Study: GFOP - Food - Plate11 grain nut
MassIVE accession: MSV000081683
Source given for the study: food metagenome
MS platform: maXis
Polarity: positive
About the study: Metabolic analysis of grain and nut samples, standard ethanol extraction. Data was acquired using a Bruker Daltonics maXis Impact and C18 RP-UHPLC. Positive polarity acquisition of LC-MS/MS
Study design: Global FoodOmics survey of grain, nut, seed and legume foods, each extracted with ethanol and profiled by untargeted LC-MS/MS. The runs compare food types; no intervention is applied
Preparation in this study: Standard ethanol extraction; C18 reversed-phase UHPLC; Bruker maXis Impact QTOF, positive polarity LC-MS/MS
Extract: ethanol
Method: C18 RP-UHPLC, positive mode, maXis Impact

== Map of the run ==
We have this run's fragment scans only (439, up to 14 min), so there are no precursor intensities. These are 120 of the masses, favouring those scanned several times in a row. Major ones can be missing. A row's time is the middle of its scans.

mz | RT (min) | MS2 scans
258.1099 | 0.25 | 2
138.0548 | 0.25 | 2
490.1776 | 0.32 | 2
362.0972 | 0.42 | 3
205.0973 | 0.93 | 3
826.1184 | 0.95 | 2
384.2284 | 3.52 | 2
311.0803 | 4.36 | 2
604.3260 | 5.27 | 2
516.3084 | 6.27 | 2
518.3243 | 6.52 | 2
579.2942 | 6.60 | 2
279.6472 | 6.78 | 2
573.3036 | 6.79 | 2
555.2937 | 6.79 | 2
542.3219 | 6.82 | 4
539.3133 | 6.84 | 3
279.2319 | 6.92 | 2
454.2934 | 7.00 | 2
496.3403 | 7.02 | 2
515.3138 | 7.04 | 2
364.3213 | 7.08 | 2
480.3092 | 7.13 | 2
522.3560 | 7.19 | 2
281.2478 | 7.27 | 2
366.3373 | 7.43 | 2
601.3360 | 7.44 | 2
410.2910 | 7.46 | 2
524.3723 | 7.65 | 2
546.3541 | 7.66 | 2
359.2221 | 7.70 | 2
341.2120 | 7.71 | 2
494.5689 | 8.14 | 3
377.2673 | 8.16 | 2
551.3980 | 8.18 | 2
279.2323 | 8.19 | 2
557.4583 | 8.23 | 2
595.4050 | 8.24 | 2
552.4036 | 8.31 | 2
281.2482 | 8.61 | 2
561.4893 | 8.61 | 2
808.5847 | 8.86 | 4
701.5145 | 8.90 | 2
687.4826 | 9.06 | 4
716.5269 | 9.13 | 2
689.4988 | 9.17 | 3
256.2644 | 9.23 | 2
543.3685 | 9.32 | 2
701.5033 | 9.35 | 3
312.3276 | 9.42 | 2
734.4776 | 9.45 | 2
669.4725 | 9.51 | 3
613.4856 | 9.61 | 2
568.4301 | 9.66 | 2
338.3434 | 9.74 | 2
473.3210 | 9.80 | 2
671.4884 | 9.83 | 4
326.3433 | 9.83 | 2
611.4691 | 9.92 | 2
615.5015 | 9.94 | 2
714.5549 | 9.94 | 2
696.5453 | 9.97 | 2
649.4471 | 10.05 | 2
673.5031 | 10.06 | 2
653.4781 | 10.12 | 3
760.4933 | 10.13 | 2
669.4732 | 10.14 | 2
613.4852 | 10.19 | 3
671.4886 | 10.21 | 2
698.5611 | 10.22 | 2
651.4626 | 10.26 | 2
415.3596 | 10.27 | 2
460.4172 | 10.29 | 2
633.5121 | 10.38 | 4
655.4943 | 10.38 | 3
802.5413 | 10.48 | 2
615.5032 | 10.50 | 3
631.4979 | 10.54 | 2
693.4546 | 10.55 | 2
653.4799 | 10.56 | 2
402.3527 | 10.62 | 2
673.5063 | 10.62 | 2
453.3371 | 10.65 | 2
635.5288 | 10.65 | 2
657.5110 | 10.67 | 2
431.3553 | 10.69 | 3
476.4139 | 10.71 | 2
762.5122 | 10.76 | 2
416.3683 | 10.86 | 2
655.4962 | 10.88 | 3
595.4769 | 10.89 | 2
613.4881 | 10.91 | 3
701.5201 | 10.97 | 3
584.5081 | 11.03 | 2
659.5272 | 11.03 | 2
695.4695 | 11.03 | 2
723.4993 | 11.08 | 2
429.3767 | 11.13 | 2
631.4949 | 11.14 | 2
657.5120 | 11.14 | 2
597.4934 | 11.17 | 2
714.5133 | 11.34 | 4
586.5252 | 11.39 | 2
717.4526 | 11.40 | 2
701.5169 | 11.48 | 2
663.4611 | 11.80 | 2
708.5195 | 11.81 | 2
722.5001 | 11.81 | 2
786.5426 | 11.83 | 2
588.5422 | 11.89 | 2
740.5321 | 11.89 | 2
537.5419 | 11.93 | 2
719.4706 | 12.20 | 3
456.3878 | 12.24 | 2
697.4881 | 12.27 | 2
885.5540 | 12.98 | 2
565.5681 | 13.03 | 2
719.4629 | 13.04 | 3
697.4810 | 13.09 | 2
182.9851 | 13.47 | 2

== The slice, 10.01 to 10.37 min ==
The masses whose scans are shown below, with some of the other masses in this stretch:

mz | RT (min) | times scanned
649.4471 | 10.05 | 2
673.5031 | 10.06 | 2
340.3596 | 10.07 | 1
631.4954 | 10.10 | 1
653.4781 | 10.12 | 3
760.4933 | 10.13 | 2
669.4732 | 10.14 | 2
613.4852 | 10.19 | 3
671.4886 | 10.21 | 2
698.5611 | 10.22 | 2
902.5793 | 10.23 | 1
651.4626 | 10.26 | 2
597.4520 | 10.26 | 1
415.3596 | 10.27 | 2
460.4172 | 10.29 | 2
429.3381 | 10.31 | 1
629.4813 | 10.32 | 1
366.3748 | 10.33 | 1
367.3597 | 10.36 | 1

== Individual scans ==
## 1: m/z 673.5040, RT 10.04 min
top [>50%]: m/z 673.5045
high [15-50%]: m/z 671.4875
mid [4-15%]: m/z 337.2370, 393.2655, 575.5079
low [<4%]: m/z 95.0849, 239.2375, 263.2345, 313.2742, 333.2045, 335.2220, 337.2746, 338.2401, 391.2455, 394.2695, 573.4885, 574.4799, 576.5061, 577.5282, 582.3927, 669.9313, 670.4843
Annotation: Tentative composition C39H70NaO7+.

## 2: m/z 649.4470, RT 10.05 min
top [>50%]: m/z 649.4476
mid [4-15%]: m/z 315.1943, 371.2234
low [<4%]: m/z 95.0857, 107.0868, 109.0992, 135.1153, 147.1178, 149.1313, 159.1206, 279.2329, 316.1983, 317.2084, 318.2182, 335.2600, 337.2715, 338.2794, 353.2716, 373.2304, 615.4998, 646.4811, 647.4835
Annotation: Low-mass fragments fit 147.1178 C11H15+, 107.0868 C8H11+, 95.0857 C7H11+. No formula scored well. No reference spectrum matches.

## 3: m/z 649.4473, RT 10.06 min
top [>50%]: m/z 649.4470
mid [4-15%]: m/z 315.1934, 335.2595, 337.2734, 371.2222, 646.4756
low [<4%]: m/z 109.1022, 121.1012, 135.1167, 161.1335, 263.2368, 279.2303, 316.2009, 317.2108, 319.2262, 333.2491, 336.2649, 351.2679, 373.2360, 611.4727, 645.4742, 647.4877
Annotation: Low-mass fragments fit 161.1335 C12H17+, 135.1167 C10H15+, 121.1012 C9H13+, 109.1022 C8H13+. No formula scored well. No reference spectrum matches.

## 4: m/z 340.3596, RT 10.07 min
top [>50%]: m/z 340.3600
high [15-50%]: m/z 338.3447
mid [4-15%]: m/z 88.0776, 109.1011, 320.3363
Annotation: Ion formula C22H46NO+; adduct and structure open. A better scan would help confirm this.

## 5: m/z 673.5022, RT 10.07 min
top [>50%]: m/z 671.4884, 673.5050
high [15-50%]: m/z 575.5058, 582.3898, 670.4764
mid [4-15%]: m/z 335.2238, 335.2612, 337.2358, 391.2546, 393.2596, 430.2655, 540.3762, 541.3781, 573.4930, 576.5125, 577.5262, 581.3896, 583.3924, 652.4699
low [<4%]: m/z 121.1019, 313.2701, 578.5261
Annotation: Tentative composition C39H70NaO7+. A better scan would help confirm this.

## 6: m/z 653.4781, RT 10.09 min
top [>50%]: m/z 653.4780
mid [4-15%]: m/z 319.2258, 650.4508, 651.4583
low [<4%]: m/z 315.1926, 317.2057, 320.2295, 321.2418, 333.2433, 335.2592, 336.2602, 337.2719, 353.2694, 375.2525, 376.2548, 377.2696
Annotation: Ion formula C39H66NaO6+; adduct and structure open. This ion alone may not settle the call.

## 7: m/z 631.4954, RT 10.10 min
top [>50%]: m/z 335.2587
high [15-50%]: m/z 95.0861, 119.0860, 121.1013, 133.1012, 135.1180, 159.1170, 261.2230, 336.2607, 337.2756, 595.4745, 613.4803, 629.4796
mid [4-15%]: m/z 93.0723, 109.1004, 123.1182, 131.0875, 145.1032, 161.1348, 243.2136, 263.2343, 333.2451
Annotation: C39H67O6+; most likely C39H66O6 as [M+H]+. No structure assigned. (p = 0.94). Class: Glycerolipids.
Fragment ions:
- 95.0861: C7H11+
- 119.0860: C9H11+
- 121.1013: C9H13+
- 133.1012: C10H13+
- 135.1180: C10H15+
- 159.1170: C12H15+
- 261.2230: C18H29O+
- 333.2451: C21H33O3+
- 335.2587: C21H35O3+
- 337.2756: C21H37O3+
- 595.4745: C39H63O4+

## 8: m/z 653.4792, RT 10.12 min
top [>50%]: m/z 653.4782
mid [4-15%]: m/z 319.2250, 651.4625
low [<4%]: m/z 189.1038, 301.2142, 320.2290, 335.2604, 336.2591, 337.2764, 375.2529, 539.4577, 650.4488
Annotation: Comes out with scan 7, and the two masses fit one molecule, C39H66O6, as [M+H]+ there and [M+Na]+ here. That would make the ion C39H66NaO6+.

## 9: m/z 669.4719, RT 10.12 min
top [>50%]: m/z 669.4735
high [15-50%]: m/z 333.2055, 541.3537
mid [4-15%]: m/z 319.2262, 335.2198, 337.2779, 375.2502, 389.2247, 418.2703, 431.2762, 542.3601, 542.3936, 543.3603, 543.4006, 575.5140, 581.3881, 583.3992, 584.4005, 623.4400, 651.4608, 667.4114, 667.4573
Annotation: Mass differences fit H2O to 651.4608. No formula scored well. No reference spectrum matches.

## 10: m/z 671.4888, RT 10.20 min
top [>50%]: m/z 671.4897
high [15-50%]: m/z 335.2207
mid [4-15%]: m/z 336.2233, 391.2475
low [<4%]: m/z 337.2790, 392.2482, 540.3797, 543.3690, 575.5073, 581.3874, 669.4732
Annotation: Tentative composition C39H68NaO7+.
Fragment ions:
- 543.3690: C31H52NaO6+
- 575.5073: C37H67O4+
- 671.4897: precursor

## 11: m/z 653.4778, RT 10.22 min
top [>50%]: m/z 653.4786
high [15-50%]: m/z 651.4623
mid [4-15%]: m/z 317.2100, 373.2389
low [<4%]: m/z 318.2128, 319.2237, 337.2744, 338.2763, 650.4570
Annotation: Comes out with scan 7, and together they fit one molecule, C39H66O6, as [M+H]+ there and [M+Na]+ here. So this ion is probably C39H66NaO6+.

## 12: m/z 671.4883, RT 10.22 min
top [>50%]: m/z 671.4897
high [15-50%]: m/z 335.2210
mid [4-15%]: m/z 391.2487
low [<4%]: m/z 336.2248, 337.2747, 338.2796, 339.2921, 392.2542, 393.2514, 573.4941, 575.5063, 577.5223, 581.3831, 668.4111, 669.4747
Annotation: Tentative composition C39H68NaO7+.
Fragment ions:
- 337.2747: C21H37O3+
- 575.5063: C37H67O4+
- 671.4897: precursor

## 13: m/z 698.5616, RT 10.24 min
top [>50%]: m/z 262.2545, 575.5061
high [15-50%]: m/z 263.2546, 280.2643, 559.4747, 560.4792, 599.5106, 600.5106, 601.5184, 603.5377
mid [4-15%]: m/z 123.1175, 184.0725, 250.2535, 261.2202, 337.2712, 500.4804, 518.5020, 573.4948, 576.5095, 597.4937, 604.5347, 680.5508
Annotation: Likely the lipid HexCer 34:2;O2 (C40H75NO8, [M+H]+). A better scan would help confirm this. (p = 0.72).
Fragment ions:
- 123.1175: C9H15+
- 250.2535: C17H32N+
- 262.2545: C18H32N+
- 280.2643: C18H34NO+
- 575.5061: C37H67O4+
- 600.5106: C39H68O4+•
- 601.5184: C39H69O4+
- 603.5377: C39H71O4+
- 604.5347: C38H70NO4+
- 680.5508: C40H74NO7+

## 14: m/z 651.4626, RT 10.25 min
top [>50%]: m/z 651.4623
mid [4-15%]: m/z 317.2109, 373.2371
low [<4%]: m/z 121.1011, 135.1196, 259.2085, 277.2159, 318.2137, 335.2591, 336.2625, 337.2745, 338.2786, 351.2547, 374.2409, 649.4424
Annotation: C39H64NaO6+; most likely C39H64O6 as [M+Na]+. No structure assigned. (p = 0.74).
Fragment ions:
- 121.1011: C9H13+
- 335.2591: C21H35O3+
- 337.2745: C21H37O3+
- 351.2547: C21H35O4+
- 651.4623: precursor

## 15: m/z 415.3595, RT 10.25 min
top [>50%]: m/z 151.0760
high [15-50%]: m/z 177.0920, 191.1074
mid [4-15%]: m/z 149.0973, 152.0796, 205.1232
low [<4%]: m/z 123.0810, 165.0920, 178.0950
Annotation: Tentative composition C28H47O2+. (p = 0.87). Class: Prenol lipids.
Candidates for C28H46O2 [M+H]+, with the chance of each:
- CC(C)=CCCC(C)CCCC(C)CCCC1(C)CCc2cc(O)c(C)c(C)c2O1 0.28
- CC(C)=CCCC(C)CCCC(C)CCCC1(C)CCc2c(C)c(O)cc(C)c2O1 0.13
- other 0.59
Fragment ions:
- 149.0973: C10H13O+
- 151.0760: C9H11O2+
- 177.0920: C11H13O2+
- 191.1074: C12H15O2+
- 205.1232: C13H17O2+

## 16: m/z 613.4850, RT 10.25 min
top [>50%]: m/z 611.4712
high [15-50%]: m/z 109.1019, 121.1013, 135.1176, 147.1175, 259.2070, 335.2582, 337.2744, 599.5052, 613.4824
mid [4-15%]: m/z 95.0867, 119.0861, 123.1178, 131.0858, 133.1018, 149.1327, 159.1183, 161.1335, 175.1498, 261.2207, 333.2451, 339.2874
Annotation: Ion formula C39H65O5+; adduct and structure open. (p = 0.99).
Fragment ions:
- 95.0867: C7H11+
- 109.1019: C8H13+
- 119.0861: C9H11+
- 121.1013: C9H13+
- 123.1178: C9H15+
- 131.0858: C10H11+
- 133.1018: C10H13+
- 135.1176: C10H15+
- 147.1175: C11H15+
- 149.1327: C11H17+
- 159.1183: C12H15+
- 161.1335: C12H17+
- 259.2070: C18H27O+
- 261.2207: C18H29O+
- 333.2451: C21H33O3+
- 335.2582: C21H35O3+
- 337.2744: C21H37O3+
- 613.4824: precursor

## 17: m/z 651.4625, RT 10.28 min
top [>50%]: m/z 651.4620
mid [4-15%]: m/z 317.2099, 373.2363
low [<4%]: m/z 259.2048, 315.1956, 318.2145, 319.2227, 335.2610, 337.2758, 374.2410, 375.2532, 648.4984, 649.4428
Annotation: C39H64NaO6+; most likely C39H64O6 as [M+Na]+. No structure assigned. (p = 0.73).
Fragment ions:
- 317.2099: C18H30NaO3+
- 335.2610: C21H35O3+
- 337.2758: C21H37O3+
- 651.4620: precursor

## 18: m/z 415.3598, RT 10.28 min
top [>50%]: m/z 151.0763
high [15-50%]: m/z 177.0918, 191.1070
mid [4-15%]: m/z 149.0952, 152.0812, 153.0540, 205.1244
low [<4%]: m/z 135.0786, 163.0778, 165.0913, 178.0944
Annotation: Ranked ion formulas (unconfirmed): C28H47O2+, score 0.40. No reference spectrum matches.

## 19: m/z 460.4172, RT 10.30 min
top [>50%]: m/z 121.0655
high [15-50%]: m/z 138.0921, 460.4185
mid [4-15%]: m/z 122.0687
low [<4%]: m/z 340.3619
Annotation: Likely N-Docosanoyltyramine, CCCCCCCCCCCCCCCCCCCCCC(=O)NCCc1ccc(O)cc1 or a close isomer (C30H53NO2, [M+H]+). (p = 0.83).
Candidates for C30H53NO2 [M+H]+, with the chance of each:
- N-Docosanoyltyramine, CCCCCCCCCCCCCCCCCCCCCC(=O)NCCc1ccc(O)cc1 0.50
- other 0.50
Fragment ions:
- 121.0655: C8H9O+
- 138.0921: C8H12NO+
- 460.4185: precursor

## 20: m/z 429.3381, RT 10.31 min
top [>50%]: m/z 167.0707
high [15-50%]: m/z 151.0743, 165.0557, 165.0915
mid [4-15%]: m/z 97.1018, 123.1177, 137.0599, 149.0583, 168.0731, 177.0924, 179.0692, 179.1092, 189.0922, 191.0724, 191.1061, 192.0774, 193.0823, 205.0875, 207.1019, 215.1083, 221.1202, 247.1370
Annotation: Tentative composition C28H45O3+. (p = 0.89).
Fragment ions:
- 97.1018: C7H13+
- 123.1177: C9H15+
- 137.0599: C8H9O2+
- 165.0557: C9H9O3+
- 165.0915: C10H13O2+
- 167.0707: C9H11O3+
- 177.0924: C11H13O2+
- 189.0922: C12H13O2+
- 191.1061: C12H15O2+
- 205.0875: C12H13O3+
- 207.1019: C12H15O3+
- 215.1083: C14H15O2+

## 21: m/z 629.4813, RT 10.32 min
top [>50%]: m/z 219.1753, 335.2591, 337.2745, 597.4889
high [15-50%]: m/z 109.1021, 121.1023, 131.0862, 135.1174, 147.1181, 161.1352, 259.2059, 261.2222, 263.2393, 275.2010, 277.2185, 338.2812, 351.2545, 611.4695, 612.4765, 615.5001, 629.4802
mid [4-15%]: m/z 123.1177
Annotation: Comes out with scan 14, and together they fit one molecule, C39H64O6, as [M+Na]+ there and [M+H]+ here. So this ion is probably C39H65O6+.
Fragment ions:
- 109.1021: C8H13+
- 121.1023: C9H13+
- 123.1177: C9H15+
- 131.0862: C10H11+
- 135.1174: C10H15+
- 147.1181: C11H15+
- 219.1753: C15H23O+
- 259.2059: C18H27O+
- 261.2222: C18H29O+
- 275.2010: C18H27O2+
- 277.2185: C18H29O2+
- 335.2591: C21H35O3+
- 337.2745: C21H37O3+
- 351.2545: C21H35O4+
- 611.4695: C39H63O5+
- 612.4765: C39H64O5+•
- 629.4802: precursor

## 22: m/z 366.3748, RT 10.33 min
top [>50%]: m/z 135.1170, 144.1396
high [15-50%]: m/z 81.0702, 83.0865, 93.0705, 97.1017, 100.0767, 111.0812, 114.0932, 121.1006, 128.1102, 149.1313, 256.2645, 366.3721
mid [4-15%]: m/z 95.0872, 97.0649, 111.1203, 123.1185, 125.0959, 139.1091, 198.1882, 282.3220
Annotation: Likely the lipid FA 24:1 amide (C24H47NO, [M+H]+). (p = 0.71).
Fragment ions:
- 81.0702: C6H9+
- 83.0865: C6H11+
- 93.0705: C7H9+
- 97.0649: C6H9O+
- 97.1017: C7H13+
- 100.0767: C5H10NO+
- 111.0812: C7H11O+
- 121.1006: C9H13+
- 125.0959: C8H13O+
- 135.1170: C10H15+
- 144.1396: C8H18NO+
- 256.2645: C16H34NO+
- 366.3721: precursor

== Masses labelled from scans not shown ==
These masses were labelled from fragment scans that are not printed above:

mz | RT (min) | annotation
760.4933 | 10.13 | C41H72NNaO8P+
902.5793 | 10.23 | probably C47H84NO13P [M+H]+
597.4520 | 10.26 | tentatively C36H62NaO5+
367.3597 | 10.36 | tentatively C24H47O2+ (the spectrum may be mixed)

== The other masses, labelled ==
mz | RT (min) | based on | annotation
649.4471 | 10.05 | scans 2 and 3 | no label
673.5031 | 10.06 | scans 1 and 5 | tentatively C39H70NaO7+
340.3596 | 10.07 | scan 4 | probably C22H46NO+
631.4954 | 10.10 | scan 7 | probably C39H66O6 [M+H]+
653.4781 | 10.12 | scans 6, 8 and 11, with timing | probably [M+Na]+ of the molecule that gives 631.4954 (C39H66O6)
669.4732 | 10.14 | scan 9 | no label
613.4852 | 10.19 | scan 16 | C39H65O5+
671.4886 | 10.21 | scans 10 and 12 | tentatively C39H68NaO7+
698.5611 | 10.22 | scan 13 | likely HexCer 34:2;O2, C40H75NO8 [M+H]+
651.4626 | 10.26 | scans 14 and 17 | probably C39H64O6 [M+Na]+
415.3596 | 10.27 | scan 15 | tentatively C28H47O2+
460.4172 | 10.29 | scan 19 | likely N-Docosanoyltyramine or an isomer, C30H53NO2 [M+H]+
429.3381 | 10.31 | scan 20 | tentatively C28H45O3+
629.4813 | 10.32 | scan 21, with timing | probably [M+H]+ of the molecule that gives 651.4626 (C39H64O6)
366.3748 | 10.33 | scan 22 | likely FA 24:1 amide, C24H47NO [M+H]+, usually a lab contaminant

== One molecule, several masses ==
- At 10.10 min, 2 masses probably come from one molecule, C39H66O6: 631.4954 [M+H]+ and 653.4781 [M+Na]+.
- At 10.26 min, 2 masses probably come from one molecule, C39H64O6: 651.4626 [M+Na]+ and 629.4813 [M+H]+.